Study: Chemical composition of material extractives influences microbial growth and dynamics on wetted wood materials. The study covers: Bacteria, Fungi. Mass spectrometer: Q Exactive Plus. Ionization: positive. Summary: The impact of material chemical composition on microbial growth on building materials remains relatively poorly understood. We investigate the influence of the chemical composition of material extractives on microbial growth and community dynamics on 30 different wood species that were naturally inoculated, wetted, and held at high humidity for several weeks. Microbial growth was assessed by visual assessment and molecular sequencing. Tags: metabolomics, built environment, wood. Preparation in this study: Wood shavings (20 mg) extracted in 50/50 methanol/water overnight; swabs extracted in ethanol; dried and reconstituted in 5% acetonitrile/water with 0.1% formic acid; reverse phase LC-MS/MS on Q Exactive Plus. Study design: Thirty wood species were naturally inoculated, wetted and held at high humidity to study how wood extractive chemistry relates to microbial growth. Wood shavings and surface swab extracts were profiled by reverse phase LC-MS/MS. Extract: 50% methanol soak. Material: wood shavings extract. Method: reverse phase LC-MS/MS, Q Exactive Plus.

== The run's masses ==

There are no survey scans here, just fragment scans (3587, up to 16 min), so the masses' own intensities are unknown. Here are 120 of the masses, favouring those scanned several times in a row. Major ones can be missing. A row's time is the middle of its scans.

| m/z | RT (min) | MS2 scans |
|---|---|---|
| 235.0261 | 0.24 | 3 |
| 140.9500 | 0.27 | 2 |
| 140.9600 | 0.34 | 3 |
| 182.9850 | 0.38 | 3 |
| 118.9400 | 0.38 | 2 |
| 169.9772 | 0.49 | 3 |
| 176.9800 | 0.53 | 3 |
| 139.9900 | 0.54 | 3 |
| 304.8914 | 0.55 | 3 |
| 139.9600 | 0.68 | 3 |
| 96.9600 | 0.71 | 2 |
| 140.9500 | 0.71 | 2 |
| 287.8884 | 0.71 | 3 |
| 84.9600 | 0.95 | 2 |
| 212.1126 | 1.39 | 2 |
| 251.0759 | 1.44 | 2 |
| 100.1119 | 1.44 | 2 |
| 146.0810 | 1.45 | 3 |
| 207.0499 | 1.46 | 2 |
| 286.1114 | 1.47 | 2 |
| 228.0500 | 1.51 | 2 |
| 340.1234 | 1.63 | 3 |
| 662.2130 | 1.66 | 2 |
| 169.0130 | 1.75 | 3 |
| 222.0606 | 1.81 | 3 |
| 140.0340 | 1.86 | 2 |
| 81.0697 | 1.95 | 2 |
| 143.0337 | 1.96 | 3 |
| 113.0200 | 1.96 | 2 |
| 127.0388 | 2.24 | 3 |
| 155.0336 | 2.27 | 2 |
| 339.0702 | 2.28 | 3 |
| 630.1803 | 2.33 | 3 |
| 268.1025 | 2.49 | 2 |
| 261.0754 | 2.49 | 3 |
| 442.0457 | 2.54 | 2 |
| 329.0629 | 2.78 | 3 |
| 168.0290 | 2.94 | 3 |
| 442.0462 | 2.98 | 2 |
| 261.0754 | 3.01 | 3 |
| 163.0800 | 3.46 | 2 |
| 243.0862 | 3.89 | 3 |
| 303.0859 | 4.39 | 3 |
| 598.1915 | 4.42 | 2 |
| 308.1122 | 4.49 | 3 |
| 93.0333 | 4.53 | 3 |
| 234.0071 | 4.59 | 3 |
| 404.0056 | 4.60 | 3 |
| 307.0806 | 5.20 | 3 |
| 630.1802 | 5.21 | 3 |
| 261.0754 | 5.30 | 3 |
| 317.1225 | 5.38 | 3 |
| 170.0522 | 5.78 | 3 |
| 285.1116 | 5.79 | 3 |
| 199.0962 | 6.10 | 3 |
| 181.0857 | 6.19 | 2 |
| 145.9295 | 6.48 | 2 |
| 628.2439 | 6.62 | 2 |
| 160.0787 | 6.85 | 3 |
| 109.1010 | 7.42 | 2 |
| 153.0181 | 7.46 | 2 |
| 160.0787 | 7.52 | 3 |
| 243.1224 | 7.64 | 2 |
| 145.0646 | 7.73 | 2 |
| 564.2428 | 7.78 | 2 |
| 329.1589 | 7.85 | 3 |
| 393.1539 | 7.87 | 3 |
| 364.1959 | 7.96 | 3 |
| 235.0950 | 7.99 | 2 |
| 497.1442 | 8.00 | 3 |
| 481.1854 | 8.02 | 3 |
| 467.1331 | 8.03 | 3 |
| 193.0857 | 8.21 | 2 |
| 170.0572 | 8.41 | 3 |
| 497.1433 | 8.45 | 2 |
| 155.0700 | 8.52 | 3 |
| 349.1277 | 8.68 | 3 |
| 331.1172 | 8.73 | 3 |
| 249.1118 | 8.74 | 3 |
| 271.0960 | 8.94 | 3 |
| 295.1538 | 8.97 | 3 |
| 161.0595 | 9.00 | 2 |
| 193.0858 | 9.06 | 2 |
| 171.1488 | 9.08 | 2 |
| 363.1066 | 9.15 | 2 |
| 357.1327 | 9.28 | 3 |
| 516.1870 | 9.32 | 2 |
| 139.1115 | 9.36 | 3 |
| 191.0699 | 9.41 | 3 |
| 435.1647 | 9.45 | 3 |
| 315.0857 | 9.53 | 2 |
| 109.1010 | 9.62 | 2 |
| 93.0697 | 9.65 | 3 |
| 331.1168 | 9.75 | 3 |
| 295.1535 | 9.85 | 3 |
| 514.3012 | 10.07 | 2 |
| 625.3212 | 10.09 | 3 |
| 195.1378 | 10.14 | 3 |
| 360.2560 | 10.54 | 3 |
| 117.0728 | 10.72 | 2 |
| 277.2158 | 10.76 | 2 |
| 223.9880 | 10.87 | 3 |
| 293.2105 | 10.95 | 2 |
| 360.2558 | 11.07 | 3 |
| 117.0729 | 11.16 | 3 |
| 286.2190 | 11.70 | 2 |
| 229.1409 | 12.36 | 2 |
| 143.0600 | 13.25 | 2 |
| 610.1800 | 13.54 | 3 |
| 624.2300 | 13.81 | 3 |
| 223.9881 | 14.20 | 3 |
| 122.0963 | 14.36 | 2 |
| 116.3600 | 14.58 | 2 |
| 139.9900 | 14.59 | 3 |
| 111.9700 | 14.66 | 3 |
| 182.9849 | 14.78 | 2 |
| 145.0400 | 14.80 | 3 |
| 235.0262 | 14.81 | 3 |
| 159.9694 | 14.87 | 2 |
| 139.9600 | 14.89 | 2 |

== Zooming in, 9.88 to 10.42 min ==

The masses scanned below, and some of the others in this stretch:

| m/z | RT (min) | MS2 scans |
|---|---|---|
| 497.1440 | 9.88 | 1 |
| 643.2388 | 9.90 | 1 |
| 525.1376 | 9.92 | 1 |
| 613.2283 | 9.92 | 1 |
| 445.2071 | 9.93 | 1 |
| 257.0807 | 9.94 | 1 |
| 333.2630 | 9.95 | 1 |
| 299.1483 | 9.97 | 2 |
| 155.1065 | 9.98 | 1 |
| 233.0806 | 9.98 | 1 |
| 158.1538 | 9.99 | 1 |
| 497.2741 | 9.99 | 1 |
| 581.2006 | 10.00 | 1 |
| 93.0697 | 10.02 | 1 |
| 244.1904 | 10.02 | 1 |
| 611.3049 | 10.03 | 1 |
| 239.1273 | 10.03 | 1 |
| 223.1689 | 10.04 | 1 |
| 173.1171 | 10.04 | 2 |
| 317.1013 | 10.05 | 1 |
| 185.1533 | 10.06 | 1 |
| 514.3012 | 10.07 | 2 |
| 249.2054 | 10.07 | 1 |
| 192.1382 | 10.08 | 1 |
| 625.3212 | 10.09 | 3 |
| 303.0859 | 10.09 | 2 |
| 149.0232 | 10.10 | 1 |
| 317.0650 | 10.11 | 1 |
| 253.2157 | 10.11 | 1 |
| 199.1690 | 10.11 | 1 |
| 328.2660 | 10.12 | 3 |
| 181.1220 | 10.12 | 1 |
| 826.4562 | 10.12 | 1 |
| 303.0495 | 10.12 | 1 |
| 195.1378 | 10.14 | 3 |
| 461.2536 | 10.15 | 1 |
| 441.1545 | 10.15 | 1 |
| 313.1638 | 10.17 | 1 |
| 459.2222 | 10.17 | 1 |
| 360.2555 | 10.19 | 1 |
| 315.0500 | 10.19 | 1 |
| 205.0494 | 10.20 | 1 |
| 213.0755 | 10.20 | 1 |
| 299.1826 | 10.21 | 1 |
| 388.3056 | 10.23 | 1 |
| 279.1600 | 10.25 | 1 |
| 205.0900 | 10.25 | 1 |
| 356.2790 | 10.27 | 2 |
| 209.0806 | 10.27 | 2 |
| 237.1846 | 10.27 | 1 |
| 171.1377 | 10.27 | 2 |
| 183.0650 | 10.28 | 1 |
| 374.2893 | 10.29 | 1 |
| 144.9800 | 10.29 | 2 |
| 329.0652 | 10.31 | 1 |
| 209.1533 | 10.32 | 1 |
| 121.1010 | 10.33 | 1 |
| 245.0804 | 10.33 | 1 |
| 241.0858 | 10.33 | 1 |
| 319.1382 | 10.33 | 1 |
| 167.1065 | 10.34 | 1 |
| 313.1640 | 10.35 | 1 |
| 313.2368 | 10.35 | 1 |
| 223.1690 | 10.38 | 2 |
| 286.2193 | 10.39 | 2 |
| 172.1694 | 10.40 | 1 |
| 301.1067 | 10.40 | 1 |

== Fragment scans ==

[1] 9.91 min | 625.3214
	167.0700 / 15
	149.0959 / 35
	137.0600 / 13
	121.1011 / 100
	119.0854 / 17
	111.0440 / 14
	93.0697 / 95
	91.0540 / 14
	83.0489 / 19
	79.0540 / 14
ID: The ion is C32H49O12+. Estimated probability 1.00.
Peak formulas, by exact mass:
- 167.0700 C9H11O3+
- 149.0959 C10H13O+
- 137.0600 C8H9O2+
- 121.1011 C9H13+
- 119.0854 C9H11+
- 111.0440 C6H7O2+
- 93.0697 C7H9+
- 91.0540 C7H7+
- 83.0489 C5H7O+
- 79.0540 C6H7+
Structure candidates for C16H24O6 [2M+H]+, most likely first:
- C=CC1(C)CCC=C(C)C(=O)OC2C(O)C(C)OC(O1)C2O (18%)
- C=CC1(C)CCC=C(C)C(=O)OC2C(C)OC(O1)C(O)C2O (15%)
- none of these (67%)

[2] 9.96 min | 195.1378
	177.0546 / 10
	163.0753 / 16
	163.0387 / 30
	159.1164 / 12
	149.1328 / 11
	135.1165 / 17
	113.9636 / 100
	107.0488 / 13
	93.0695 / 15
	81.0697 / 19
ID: The ion is C12H19O2+. Some main peaks are unassigned, so the spectrum may be mixed.

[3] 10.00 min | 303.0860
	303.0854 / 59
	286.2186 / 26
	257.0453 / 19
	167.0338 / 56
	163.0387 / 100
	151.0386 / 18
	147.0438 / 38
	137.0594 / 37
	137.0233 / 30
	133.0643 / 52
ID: The ion is C16H15O6+. Estimated probability 1.00.
Peak formulas, by exact mass:
- 303.0854 precursor
- 167.0338 C8H7O4+ (C8H8O2 lost)
- 163.0387 C9H7O3+ (C7H8O3 lost)
- 151.0386 C8H7O3+ (C8H8O3 lost)
- 147.0438 C9H7O2+ (C7H8O4 lost)
- 137.0594 C8H9O2+ (C8H6O4 lost)
- 137.0233 C7H5O3+ (C9H10O3 lost)
- 133.0643 C9H9O+ (C7H6O5 lost)

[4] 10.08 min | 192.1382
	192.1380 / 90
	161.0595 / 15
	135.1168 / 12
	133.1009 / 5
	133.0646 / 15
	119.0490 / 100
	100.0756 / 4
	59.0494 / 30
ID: The ion is C12H18NO+. Estimated probability 1.00.
Peak formulas, by exact mass:
- 192.1380 precursor
- 135.1168 C10H15+ (C2H3NO lost)
- 133.1009 C10H13+ (C2H5NO lost)
- 133.0646 C9H9O+ (C3H9N lost)
- 119.0490 C8H7O+ (C4H11N lost)
- 100.0756 C5H10NO+ (C7H8 lost)
- 59.0494 C3H7O+ (C9H11N lost)

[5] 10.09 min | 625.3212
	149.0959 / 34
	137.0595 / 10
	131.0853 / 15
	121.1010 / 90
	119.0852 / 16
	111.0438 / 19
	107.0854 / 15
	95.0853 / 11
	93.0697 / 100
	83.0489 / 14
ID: The ion is C32H49O12+. Estimated probability 1.00.
Peak formulas, by exact mass:
- 149.0959 C10H13O+
- 137.0595 C8H9O2+
- 131.0853 C10H11+
- 121.1010 C9H13+
- 119.0852 C9H11+
- 111.0438 C6H7O2+
- 107.0854 C8H11+
- 95.0853 C7H11+
- 93.0697 C7H9+
- 83.0489 C5H7O+
Structure candidates for C16H24O6 [2M+H]+, most likely first:
- C=CC1(C)CCC=C(C)C(=O)OC2C(O)C(C)OC(O1)C2O (18%)
- C=CC1(C)CCC=C(C)C(=O)OC2C(C)OC(O1)C(O)C2O (15%)
- none of these (67%)

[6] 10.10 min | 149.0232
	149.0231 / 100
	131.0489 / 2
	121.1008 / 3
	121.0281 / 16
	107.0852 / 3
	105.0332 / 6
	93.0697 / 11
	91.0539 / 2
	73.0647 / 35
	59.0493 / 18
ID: Best ion formula, uncertain: C8H5O3+. This scan alone may not settle the call.

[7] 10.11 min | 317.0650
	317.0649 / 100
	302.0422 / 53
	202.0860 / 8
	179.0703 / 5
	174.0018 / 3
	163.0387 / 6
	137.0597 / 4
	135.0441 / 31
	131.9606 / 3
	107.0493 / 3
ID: The ion is C16H13O7+. Estimated probability 1.00. Class: Flavonoids.
Peak formulas, by exact mass:
- 317.0649 precursor
- 302.0422 C15H10O7+•
- 163.0387 C9H7O3+ (C7H6O4 lost)
- 137.0597 C8H9O2+ (C8H4O5 lost)
- 135.0441 C8H7O2+ (C8H6O5 lost)
- 107.0493 C7H7O+

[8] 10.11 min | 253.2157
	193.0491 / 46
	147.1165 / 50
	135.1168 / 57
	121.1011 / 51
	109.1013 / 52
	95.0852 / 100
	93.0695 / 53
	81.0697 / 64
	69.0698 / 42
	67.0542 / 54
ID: The ion is C16H29O2+. Estimated probability 0.99.
Peak formulas, by exact mass:
- 135.1168 C10H15+ (C6H14O2 lost)
- 121.1011 C9H13+ (C7H16O2 lost)
- 109.1013 C8H13+ (C8H16O2 lost)
- 95.0852 C7H11+ (C9H18O2 lost)
- 93.0695 C7H9+ (C9H20O2 lost)
- 81.0697 C6H9+ (C10H20O2 lost)
- 69.0698 C5H9+ (C11H20O2 lost)
- 67.0542 C5H7+ (C11H22O2 lost)

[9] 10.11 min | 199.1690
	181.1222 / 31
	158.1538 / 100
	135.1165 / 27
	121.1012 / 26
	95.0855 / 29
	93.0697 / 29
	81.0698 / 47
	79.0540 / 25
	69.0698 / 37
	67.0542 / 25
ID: Likely formula C12H22O2 ([M+H]+, ion C12H23O2+). Estimated probability 0.91.
Peak formulas, by exact mass:
- 135.1165 C10H15+
- 121.1012 C9H13+
- 95.0855 C7H11+ (C5H12O2 lost)
- 93.0697 C7H9+
- 81.0698 C6H9+ (C6H14O2 lost)
- 79.0540 C6H7+
- 69.0698 C5H9+ (C7H14O2 lost)
- 67.0542 C5H7+ (C7H16O2 lost)

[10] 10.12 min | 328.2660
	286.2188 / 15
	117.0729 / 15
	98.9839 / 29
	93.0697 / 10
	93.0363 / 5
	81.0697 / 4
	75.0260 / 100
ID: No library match. Formula candidates: C19H38NOS+, score 0.22. Losses from the precursor: C3H6 to 286.2188. Low-mass fragments fit 93.0697 C7H9+.

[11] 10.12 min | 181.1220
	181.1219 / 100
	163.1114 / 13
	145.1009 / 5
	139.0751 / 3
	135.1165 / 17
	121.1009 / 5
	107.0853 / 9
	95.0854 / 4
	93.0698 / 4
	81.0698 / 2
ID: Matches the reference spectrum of Dihydroactinidiolide. Formula C11H16O2, ion [M+H]+, structure CC1(C)CCCC2(C)OC(=O)C=C12. Class: Organoheterocyclic compounds / Benzofurans.
Peak formulas, by exact mass:
- 181.1219 precursor
- 163.1114 C11H15O+ (H2O lost)
- 145.1009 C11H13+ (2 H2O lost)
- 139.0751 C8H11O2+ (C3H6 lost)
- 135.1165 C10H15+ (CH2O2 lost)
- 121.1009 C9H13+ (C2H4O2 lost)
- 107.0853 C8H11+ (C3H6O2 lost)
- 95.0854 C7H11+ (C4H6O2 lost)
- 93.0698 C7H9+ (C4H8O2 lost)
- 81.0698 C6H9+ (C5H8O2 lost)

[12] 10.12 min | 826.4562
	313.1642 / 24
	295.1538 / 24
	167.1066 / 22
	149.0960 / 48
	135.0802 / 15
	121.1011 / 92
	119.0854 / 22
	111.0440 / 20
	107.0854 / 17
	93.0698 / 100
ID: Best ion formula, uncertain: C42H68NO15+. Estimated probability 0.58.
Peak formulas, by exact mass:
- 313.1642 C16H25O6+
- 295.1538 C16H23O5+
- 167.1066 C10H15O2+
- 149.0960 C10H13O+
- 135.0802 C9H11O+
- 121.1011 C9H13+
- 119.0854 C9H11+
- 111.0440 C6H7O2+
- 107.0854 C8H11+
- 93.0698 C7H9+
Structure candidates for C42H64O15 [M+NH4]+, most likely first:
- Bryostatin 10, COC(=O)C=C1CC2C=CC(C)(C)C3(O)CC(=CC(=O)OC)CC(CC(C(C)O)OC(=O)CC(O)CC4CC(OC(=O)C(C)(C)C)C(C)(C)C(O)(CC(C1)O2)O4)O3 (18%)
- CCC(C)C(=O)OC1CC2CC(O)CC(=O)OC(C(C)O)CC3CC(=CC(=O)OC)CC(O)(O3)C(C)(C)C=CC3CC(=CC(=O)OC)CC(CC(O)(O2)C1(C)C)O3 (7%)
- none of these (75%)

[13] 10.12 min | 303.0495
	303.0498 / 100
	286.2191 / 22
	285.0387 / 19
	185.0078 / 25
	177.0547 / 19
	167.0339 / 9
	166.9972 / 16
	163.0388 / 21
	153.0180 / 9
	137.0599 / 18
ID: The ion is C15H11O7+. Estimated probability 0.98.
Peak formulas, by exact mass:
- 303.0498 precursor
- 285.0387 C15H9O6+ (H2O lost)
- 185.0078 C7H5O6+ (C8H6O lost)
- 167.0339 C8H7O4+ (C7H4O3 lost)
- 163.0388 C9H7O3+ (C6H4O4 lost)
- 153.0180 C7H5O4+ (C8H6O3 lost)

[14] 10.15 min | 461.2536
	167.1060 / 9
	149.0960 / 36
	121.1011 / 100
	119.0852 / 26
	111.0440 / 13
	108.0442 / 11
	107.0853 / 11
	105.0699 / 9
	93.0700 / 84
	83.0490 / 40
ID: The ion is C26H37O7+. Estimated probability 0.96.
Peak formulas, by exact mass:
- 167.1060 C10H15O2+
- 149.0960 C10H13O+
- 121.1011 C9H13+
- 119.0852 C9H11+
- 111.0440 C6H7O2+
- 107.0853 C8H11+
- 105.0699 C8H9+
- 93.0700 C7H9+
- 83.0490 C5H7O+

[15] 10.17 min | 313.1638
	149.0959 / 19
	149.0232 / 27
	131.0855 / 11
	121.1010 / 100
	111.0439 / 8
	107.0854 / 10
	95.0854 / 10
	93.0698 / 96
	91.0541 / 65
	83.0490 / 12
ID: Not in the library, but it fragments like [(2S,3R,4S,5S,6R)-3,4,5-trihydroxy-6-(hydroxymethyl)oxan-2-yl] (2E,6E)-8-hydroxy-2,6-dimethylocta-2,6-dienoate (CC(=CCO)CCC=C(C)C(=O)OC1OC(CO)C(O)C(O)C1O) offset by -34.0055 = -H2O2. Ion C16H25O6+, neutral C16H24O6. The scaffold is a hypothesis.
Peak formulas, by exact mass:
- 149.0959 C10H13O+ (C6H12O5 lost)
- 131.0855 C10H11+ (C6H14O6 lost)
- 121.1010 C9H13+ (C7H12O6 lost)
- 111.0439 C6H7O2+
- 107.0854 C8H11+
- 95.0854 C7H11+
- 93.0698 C7H9+
- 91.0541 C7H7+

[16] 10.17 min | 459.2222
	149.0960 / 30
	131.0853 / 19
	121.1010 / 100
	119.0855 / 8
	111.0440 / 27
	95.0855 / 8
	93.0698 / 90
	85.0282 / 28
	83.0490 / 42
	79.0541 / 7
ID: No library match. Formula candidates: C22H35O10+, score 0.77. If right, neutral C22H34O10, [M+H]+. Under C22H35O10+: assigned ions: 149.0960 C10H13O+, 131.0853 C10H11+, 121.1010 C9H13+, 119.0855 C9H11+, 111.0440 C6H7O2+, 95.0855 C7H11+, 93.0698 C7H9+, 85.0282 C4H5O2+, 83.0490 C5H7O+, 79.0541 C6H7+.

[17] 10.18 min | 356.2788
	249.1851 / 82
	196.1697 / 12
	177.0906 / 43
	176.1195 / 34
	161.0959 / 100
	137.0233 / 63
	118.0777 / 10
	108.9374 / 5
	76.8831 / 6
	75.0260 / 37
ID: Tentatively 1,4-bis(2-tert-butylperoxypropan-2-yl)benzene, CC(C)(C)OOC(C)(C)c1ccc(C(C)(C)OOC(C)(C)C)cc1 (C20H34O4, [M+NH4]+). Estimated probability 0.53.
Peak formulas, by exact mass:
- 196.1697 C12H22NO+ (C8H16O3 lost)
- 177.0906 C11H13O2+
- 176.1195 C12H16O+•
- 161.0959 C11H13O+
- 137.0233 C7H5O3+
Structure candidates for C20H34O4 [M+NH4]+, most likely first:
- 1,4-bis(2-tert-butylperoxypropan-2-yl)benzene, CC(C)(C)OOC(C)(C)c1ccc(C(C)(C)OOC(C)(C)C)cc1 (53%)
- none of these (47%)

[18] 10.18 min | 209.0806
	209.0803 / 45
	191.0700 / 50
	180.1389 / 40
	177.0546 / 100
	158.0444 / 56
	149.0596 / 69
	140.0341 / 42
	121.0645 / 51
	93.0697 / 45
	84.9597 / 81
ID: The ion is C11H13O4+. Estimated probability 1.00.
Peak formulas, by exact mass:
- 209.0803 precursor
- 191.0700 C11H11O3+ (H2O lost)
- 177.0546 C10H9O3+ (CH4O lost)
- 149.0596 C9H9O2+ (C2H4O2 lost)
- 121.0645 C8H9O+ (C3H4O3 lost)
- 93.0697 C7H9+ (C4H4O4 lost)
Structure candidates for C11H12O4 [M+H]+, most likely first:
- COC(=O)C1=CC2OC1(C)C1(CC1)C2=O (14%)
- Sinapaldehyde, COc1cc(C=CC=O)cc(OC)c1O (6%)
- none of these (80%)

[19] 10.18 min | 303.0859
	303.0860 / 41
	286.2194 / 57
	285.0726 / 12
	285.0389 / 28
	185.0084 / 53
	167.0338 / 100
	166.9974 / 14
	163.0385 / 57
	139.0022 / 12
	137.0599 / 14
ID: The ion is C16H15O6+. Estimated probability 0.99.
Peak formulas, by exact mass:
- 303.0860 precursor
- 185.0084 C7H5O6+ (C9H10 lost)
- 167.0338 C8H7O4+ (C8H8O2 lost)
- 163.0385 C9H7O3+ (C7H8O3 lost)
- 137.0599 C8H9O2+ (C8H6O4 lost)

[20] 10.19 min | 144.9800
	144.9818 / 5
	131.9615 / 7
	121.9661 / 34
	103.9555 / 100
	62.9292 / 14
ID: Reads as inorganic or metal-containing ion. Estimated probability 0.80.

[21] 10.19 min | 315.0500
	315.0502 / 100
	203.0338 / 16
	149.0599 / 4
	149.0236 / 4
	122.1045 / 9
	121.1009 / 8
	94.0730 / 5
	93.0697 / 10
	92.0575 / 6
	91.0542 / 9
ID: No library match. No formula scored well. Low-mass fragments fit 93.0697 C7H9+, 91.0542 C7H7+. Often a marker: 91.0542 (benzyl or tropylium); isomers are possible.

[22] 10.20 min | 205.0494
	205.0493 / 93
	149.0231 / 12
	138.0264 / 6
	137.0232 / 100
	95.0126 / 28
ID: The ion is C11H9O4+. Estimated probability 0.97.
Peak formulas, by exact mass:
- 205.0493 precursor
- 149.0231 C8H5O3+ (C3H4O lost)
- 137.0232 C7H5O3+ (C4H4O lost)
- 95.0126 C5H3O2+ (C6H6O2 lost)

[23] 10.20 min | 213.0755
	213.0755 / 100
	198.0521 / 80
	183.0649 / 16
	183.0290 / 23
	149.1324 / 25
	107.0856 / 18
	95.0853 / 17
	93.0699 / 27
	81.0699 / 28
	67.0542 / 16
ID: Likely formula C10H12O5 ([M+H]+, ion C10H13O5+). Estimated probability 0.94.
Peak formulas, by exact mass:
- 213.0755 precursor
- 198.0521 C9H10O5+•
- 183.0649 C9H11O4+ (CH2O lost)
- 183.0290 C8H7O5+ (C2H6 lost)
- 107.0856 C8H11+ (C2H2O5 lost)
- 95.0853 C7H11+ (C3H2O5 lost)
- 93.0699 C7H9+ (C3H4O5 lost)
- 81.0699 C6H9+ (C4H4O5 lost)
- 67.0542 C5H7+ (C5H6O5 lost)
Structure candidates for C10H12O5 [M+H]+, most likely first:
- 4,5,7-trimethoxy-1,3-benzodioxole, COc1cc(OC)c2c(c1OC)OCO2 (19%)
- 4,5,6-trimethoxy-1,3-benzodioxole, COc1cc2c(c(OC)c1OC)OCO2 (10%)
- none of these (71%)

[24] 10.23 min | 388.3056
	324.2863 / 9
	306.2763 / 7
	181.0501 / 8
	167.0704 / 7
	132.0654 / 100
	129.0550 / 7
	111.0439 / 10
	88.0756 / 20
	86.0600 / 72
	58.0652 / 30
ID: Level 4: C21H41NO5 | [M+H]+.
Peak formulas, by exact mass:
- 167.0704 C9H11O3+
- 132.0654 C5H10NO3+
- 129.0550 C6H9O3+
- 111.0439 C6H7O2+
- 88.0756 C4H10NO+
- 86.0600 C4H8NO+
- 58.0652 C3H8N+

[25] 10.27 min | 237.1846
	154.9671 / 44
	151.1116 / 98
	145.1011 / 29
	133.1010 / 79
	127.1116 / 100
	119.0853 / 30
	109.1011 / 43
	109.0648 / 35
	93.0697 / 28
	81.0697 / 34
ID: The ion is C15H25O2+. Estimated probability 1.00.
Peak formulas, by exact mass:
- 151.1116 C10H15O+ (C5H10O lost)
- 133.1010 C10H13+ (C5H12O2 lost)
- 127.1116 C8H15O+ (C7H10O lost)
- 119.0853 C9H11+ (C6H14O2 lost)
- 109.1011 C8H13+ (C7H12O2 lost)
- 109.0648 C7H9O+ (C8H16O lost)
- 93.0697 C7H9+ (C8H16O2 lost)
- 81.0697 C6H9+ (C9H16O2 lost)

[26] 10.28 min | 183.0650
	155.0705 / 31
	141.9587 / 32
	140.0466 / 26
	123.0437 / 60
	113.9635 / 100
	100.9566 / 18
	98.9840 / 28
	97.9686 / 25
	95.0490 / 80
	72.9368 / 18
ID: Likely formula C9H10O4 ([M+H]+, ion C9H11O4+). Some main peaks are unassigned, so the spectrum may be mixed.

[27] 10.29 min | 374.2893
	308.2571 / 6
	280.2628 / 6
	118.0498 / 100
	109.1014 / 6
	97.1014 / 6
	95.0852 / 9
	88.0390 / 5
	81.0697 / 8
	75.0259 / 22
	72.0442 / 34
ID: Best ion formula, uncertain: C20H40NO5+. Estimated probability 0.58.
Peak formulas, by exact mass:
- 308.2571 C19H34NO2+
- 280.2628 C18H34NO+ (C2H6O4 lost)
- 118.0498 C4H8NO3+
- 109.1014 C8H13+
- 97.1014 C7H13+
- 95.0852 C7H11+
- 88.0390 C3H6NO2+
- 81.0697 C6H9+
- 72.0442 C3H6NO+

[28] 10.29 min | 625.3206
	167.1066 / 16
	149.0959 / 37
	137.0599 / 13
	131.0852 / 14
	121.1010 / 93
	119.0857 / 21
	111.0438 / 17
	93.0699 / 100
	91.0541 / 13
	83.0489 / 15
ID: The ion is C32H49O12+. Estimated probability 1.00.
Peak formulas, by exact mass:
- 167.1066 C10H15O2+
- 149.0959 C10H13O+
- 137.0599 C8H9O2+
- 131.0852 C10H11+
- 121.1010 C9H13+
- 119.0857 C9H11+
- 111.0438 C6H7O2+
- 93.0699 C7H9+
- 91.0541 C7H7+
- 83.0489 C5H7O+
Structure candidates for C16H24O6 [2M+H]+, most likely first:
- C=CC1(C)CCC=C(C)C(=O)OC2C(O)C(C)OC(O1)C2O (18%)
- C=CC1(C)CCC=C(C)C(=O)OC2C(C)OC(O1)C(O)C2O (15%)
- none of these (67%)

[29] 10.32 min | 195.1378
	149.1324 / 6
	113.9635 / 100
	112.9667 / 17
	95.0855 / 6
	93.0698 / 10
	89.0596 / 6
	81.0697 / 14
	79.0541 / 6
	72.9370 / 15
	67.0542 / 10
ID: The ion is C12H19O2+. Some main peaks are unassigned, so the spectrum may be mixed.

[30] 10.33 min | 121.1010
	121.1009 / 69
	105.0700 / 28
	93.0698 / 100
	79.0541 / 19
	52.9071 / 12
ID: The ion is C9H13+. Estimated probability 1.00.
Peak formulas, by exact mass:
- 121.1009 precursor
- 105.0700 C8H9+ (CH4 lost)
- 93.0698 C7H9+ (C2H4 lost)
- 79.0541 C6H7+ (C3H6 lost)

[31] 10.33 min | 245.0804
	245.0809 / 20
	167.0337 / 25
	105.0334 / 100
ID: The ion is C14H13O4+. Estimated probability 1.00.
Peak formulas, by exact mass:
- 245.0809 precursor
- 167.0337 C8H7O4+ (C6H6 lost)
- 105.0334 C7H5O+ (C7H8O3 lost)

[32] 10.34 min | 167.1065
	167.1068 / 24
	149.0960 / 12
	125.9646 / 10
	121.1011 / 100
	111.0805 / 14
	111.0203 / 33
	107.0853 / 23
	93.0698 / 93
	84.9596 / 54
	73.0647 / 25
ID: Likely formula C10H14O2 ([M+H]+, ion C10H15O2+). Estimated probability 0.85.
Peak formulas, by exact mass:
- 167.1068 precursor
- 149.0960 C10H13O+ (H2O lost)
- 121.1011 C9H13+ (CH2O2 lost)
- 111.0805 C7H11O+ (C3H4O lost)
- 107.0853 C8H11+ (C2H4O2 lost)
- 93.0698 C7H9+ (C3H6O2 lost)
- 73.0647 C4H9O+ (C6H6O lost)

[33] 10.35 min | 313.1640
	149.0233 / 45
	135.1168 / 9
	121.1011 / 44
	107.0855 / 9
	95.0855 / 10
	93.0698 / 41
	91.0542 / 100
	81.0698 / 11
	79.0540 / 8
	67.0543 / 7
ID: Likely formula C16H24O6 ([M+H]+, ion C16H25O6+). This scan alone may not settle the call. Estimated probability 0.71.
Peak formulas, by exact mass:
- 149.0233 C8H5O3+
- 135.1168 C10H15+ (C6H10O6 lost)
- 121.1011 C9H13+ (C7H12O6 lost)
- 107.0855 C8H11+
- 95.0855 C7H11+
- 93.0698 C7H9+
- 91.0542 C7H7+
- 81.0698 C6H9+
- 79.0540 C6H7+
- 67.0543 C5H7+
Structure candidates for C16H24O6 [M+H]+, most likely first:
- C=CC1(C)CCC=C(C)C(=O)OC2C(O)C(C)OC(O1)C2O (19%)
- C=CC1(C)CCC=C(C)C(=O)OC2C(C)OC(O1)C(O)C2O (8%)
- none of these (73%)

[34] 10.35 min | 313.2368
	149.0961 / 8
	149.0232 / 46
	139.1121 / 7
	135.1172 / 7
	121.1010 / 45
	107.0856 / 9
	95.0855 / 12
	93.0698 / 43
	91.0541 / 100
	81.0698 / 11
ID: The ion is C18H33O4+. Estimated probability 1.00.
Peak formulas, by exact mass:
- 149.0961 C10H13O+
- 139.1121 C9H15O+ (C9H18O3 lost)
- 135.1172 C10H15+ (C8H18O4 lost)
- 121.1010 C9H13+ (C9H20O4 lost)
- 107.0856 C8H11+
- 95.0855 C7H11+
- 93.0698 C7H9+
- 91.0541 C7H7+
- 81.0698 C6H9+

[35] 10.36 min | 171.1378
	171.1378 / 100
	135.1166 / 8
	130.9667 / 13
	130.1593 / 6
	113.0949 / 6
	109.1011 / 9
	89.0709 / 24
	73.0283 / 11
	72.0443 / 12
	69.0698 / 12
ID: Likely formula C10H18O2 ([M+H]+, ion C10H19O2+).

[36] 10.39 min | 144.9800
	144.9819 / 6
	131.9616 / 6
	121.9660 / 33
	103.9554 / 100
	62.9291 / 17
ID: Reads as inorganic or metal-containing ion. Estimated probability 0.80.

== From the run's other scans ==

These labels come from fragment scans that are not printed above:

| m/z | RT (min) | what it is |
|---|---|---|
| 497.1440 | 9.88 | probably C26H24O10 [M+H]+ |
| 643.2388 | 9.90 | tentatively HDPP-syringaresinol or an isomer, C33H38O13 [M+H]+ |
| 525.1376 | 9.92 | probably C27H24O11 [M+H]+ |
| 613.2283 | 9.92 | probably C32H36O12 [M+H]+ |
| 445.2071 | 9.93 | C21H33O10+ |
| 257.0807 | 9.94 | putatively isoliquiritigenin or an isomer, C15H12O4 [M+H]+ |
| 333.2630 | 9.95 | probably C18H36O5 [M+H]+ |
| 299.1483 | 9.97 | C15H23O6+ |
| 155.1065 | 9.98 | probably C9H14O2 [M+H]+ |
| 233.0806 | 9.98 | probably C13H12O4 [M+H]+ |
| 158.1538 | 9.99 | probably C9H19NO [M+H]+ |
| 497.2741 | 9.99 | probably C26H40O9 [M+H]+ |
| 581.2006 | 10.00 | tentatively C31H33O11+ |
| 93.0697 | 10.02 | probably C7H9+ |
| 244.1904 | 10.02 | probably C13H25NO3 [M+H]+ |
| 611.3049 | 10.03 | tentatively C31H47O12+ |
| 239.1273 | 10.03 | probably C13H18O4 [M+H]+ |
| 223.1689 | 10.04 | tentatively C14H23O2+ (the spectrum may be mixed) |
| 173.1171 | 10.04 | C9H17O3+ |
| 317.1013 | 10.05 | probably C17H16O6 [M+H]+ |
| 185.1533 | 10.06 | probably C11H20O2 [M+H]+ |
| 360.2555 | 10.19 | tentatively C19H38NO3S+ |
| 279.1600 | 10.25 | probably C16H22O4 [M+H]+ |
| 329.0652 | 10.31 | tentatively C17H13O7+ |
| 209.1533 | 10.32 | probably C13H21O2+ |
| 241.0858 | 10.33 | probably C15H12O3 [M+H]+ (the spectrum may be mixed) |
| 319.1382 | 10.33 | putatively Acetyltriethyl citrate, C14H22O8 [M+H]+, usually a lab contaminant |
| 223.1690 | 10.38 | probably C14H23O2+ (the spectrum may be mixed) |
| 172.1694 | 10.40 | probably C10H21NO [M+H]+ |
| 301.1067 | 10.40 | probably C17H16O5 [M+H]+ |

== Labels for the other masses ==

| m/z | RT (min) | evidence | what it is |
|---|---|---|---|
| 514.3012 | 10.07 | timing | probably [M+NH4]+ of the molecule that gives 497.2741 (C26H40O9) |
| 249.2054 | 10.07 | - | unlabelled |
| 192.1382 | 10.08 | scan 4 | C12H18NO+ |
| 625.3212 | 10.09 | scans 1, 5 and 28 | C32H49O12+ |
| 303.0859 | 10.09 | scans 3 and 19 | C16H15O6+ |
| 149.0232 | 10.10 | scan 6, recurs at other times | tentatively C8H5O3+ (perhaps background, or a peak's tail) |
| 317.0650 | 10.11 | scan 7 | C16H13O7+ |
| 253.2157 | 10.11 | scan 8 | C16H29O2+ |
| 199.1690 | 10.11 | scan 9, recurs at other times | probably C12H22O2 [M+H]+ (perhaps background, or a peak's tail) |
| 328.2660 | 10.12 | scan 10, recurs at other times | unlabelled (perhaps background, or a peak's tail) |
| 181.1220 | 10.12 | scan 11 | putatively Dihydroactinidiolide, C11H16O2 [M+H]+ |
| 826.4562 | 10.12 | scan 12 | tentatively C42H68NO15+ |
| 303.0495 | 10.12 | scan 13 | C15H11O7+ |
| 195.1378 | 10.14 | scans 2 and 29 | probably C12H19O2+ (the spectrum may be mixed) |
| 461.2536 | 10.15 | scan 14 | C26H37O7+ |
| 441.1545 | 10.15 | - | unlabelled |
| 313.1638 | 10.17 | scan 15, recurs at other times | C16H25O6+ (perhaps background, or a peak's tail) |
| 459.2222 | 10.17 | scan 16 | unlabelled |
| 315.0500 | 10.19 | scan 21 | unlabelled |
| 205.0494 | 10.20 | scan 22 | C11H9O4+ |
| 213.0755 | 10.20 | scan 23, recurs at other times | probably C10H12O5 [M+H]+ (perhaps background, or a peak's tail) |
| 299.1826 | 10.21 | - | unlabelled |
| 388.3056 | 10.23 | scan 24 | probably C21H41NO5 [M+H]+ |
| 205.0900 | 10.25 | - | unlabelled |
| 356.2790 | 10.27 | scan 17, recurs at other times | tentatively 1,4-bis(2-tert-butylperoxypropan-2-yl)benzene, C20H34O4 [M+NH4]+, usually a lab contaminant (perhaps background, or a peak's tail) |
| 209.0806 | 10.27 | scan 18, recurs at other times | C11H13O4+ (perhaps background, or a peak's tail) |
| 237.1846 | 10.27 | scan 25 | C15H25O2+ |
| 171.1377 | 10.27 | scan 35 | probably C10H18O2 [M+H]+ |
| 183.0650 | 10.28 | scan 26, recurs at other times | probably C9H10O4 [M+H]+ (the spectrum may be mixed) (perhaps background, or a peak's tail) |
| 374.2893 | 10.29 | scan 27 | tentatively C20H40NO5+ |
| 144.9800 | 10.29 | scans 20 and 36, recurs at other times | probably an inorganic or metal-containing ion (perhaps background, or a peak's tail) |
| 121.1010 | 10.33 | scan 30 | C9H13+ |
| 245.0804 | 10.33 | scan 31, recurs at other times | C14H13O4+ (perhaps background, or a peak's tail) |
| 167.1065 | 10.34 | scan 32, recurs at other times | probably C10H14O2 [M+H]+ (perhaps background, or a peak's tail) |
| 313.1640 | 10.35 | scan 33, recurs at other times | probably C16H24O6 [M+H]+ (perhaps background, or a peak's tail) |
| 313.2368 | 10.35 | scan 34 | C18H33O4+ |
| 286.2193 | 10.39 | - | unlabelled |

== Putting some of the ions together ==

- At 9.99 min, 2 masses probably come from one molecule, C26H40O9: 497.2741 [M+H]+ and 514.3012 [M+NH4]+.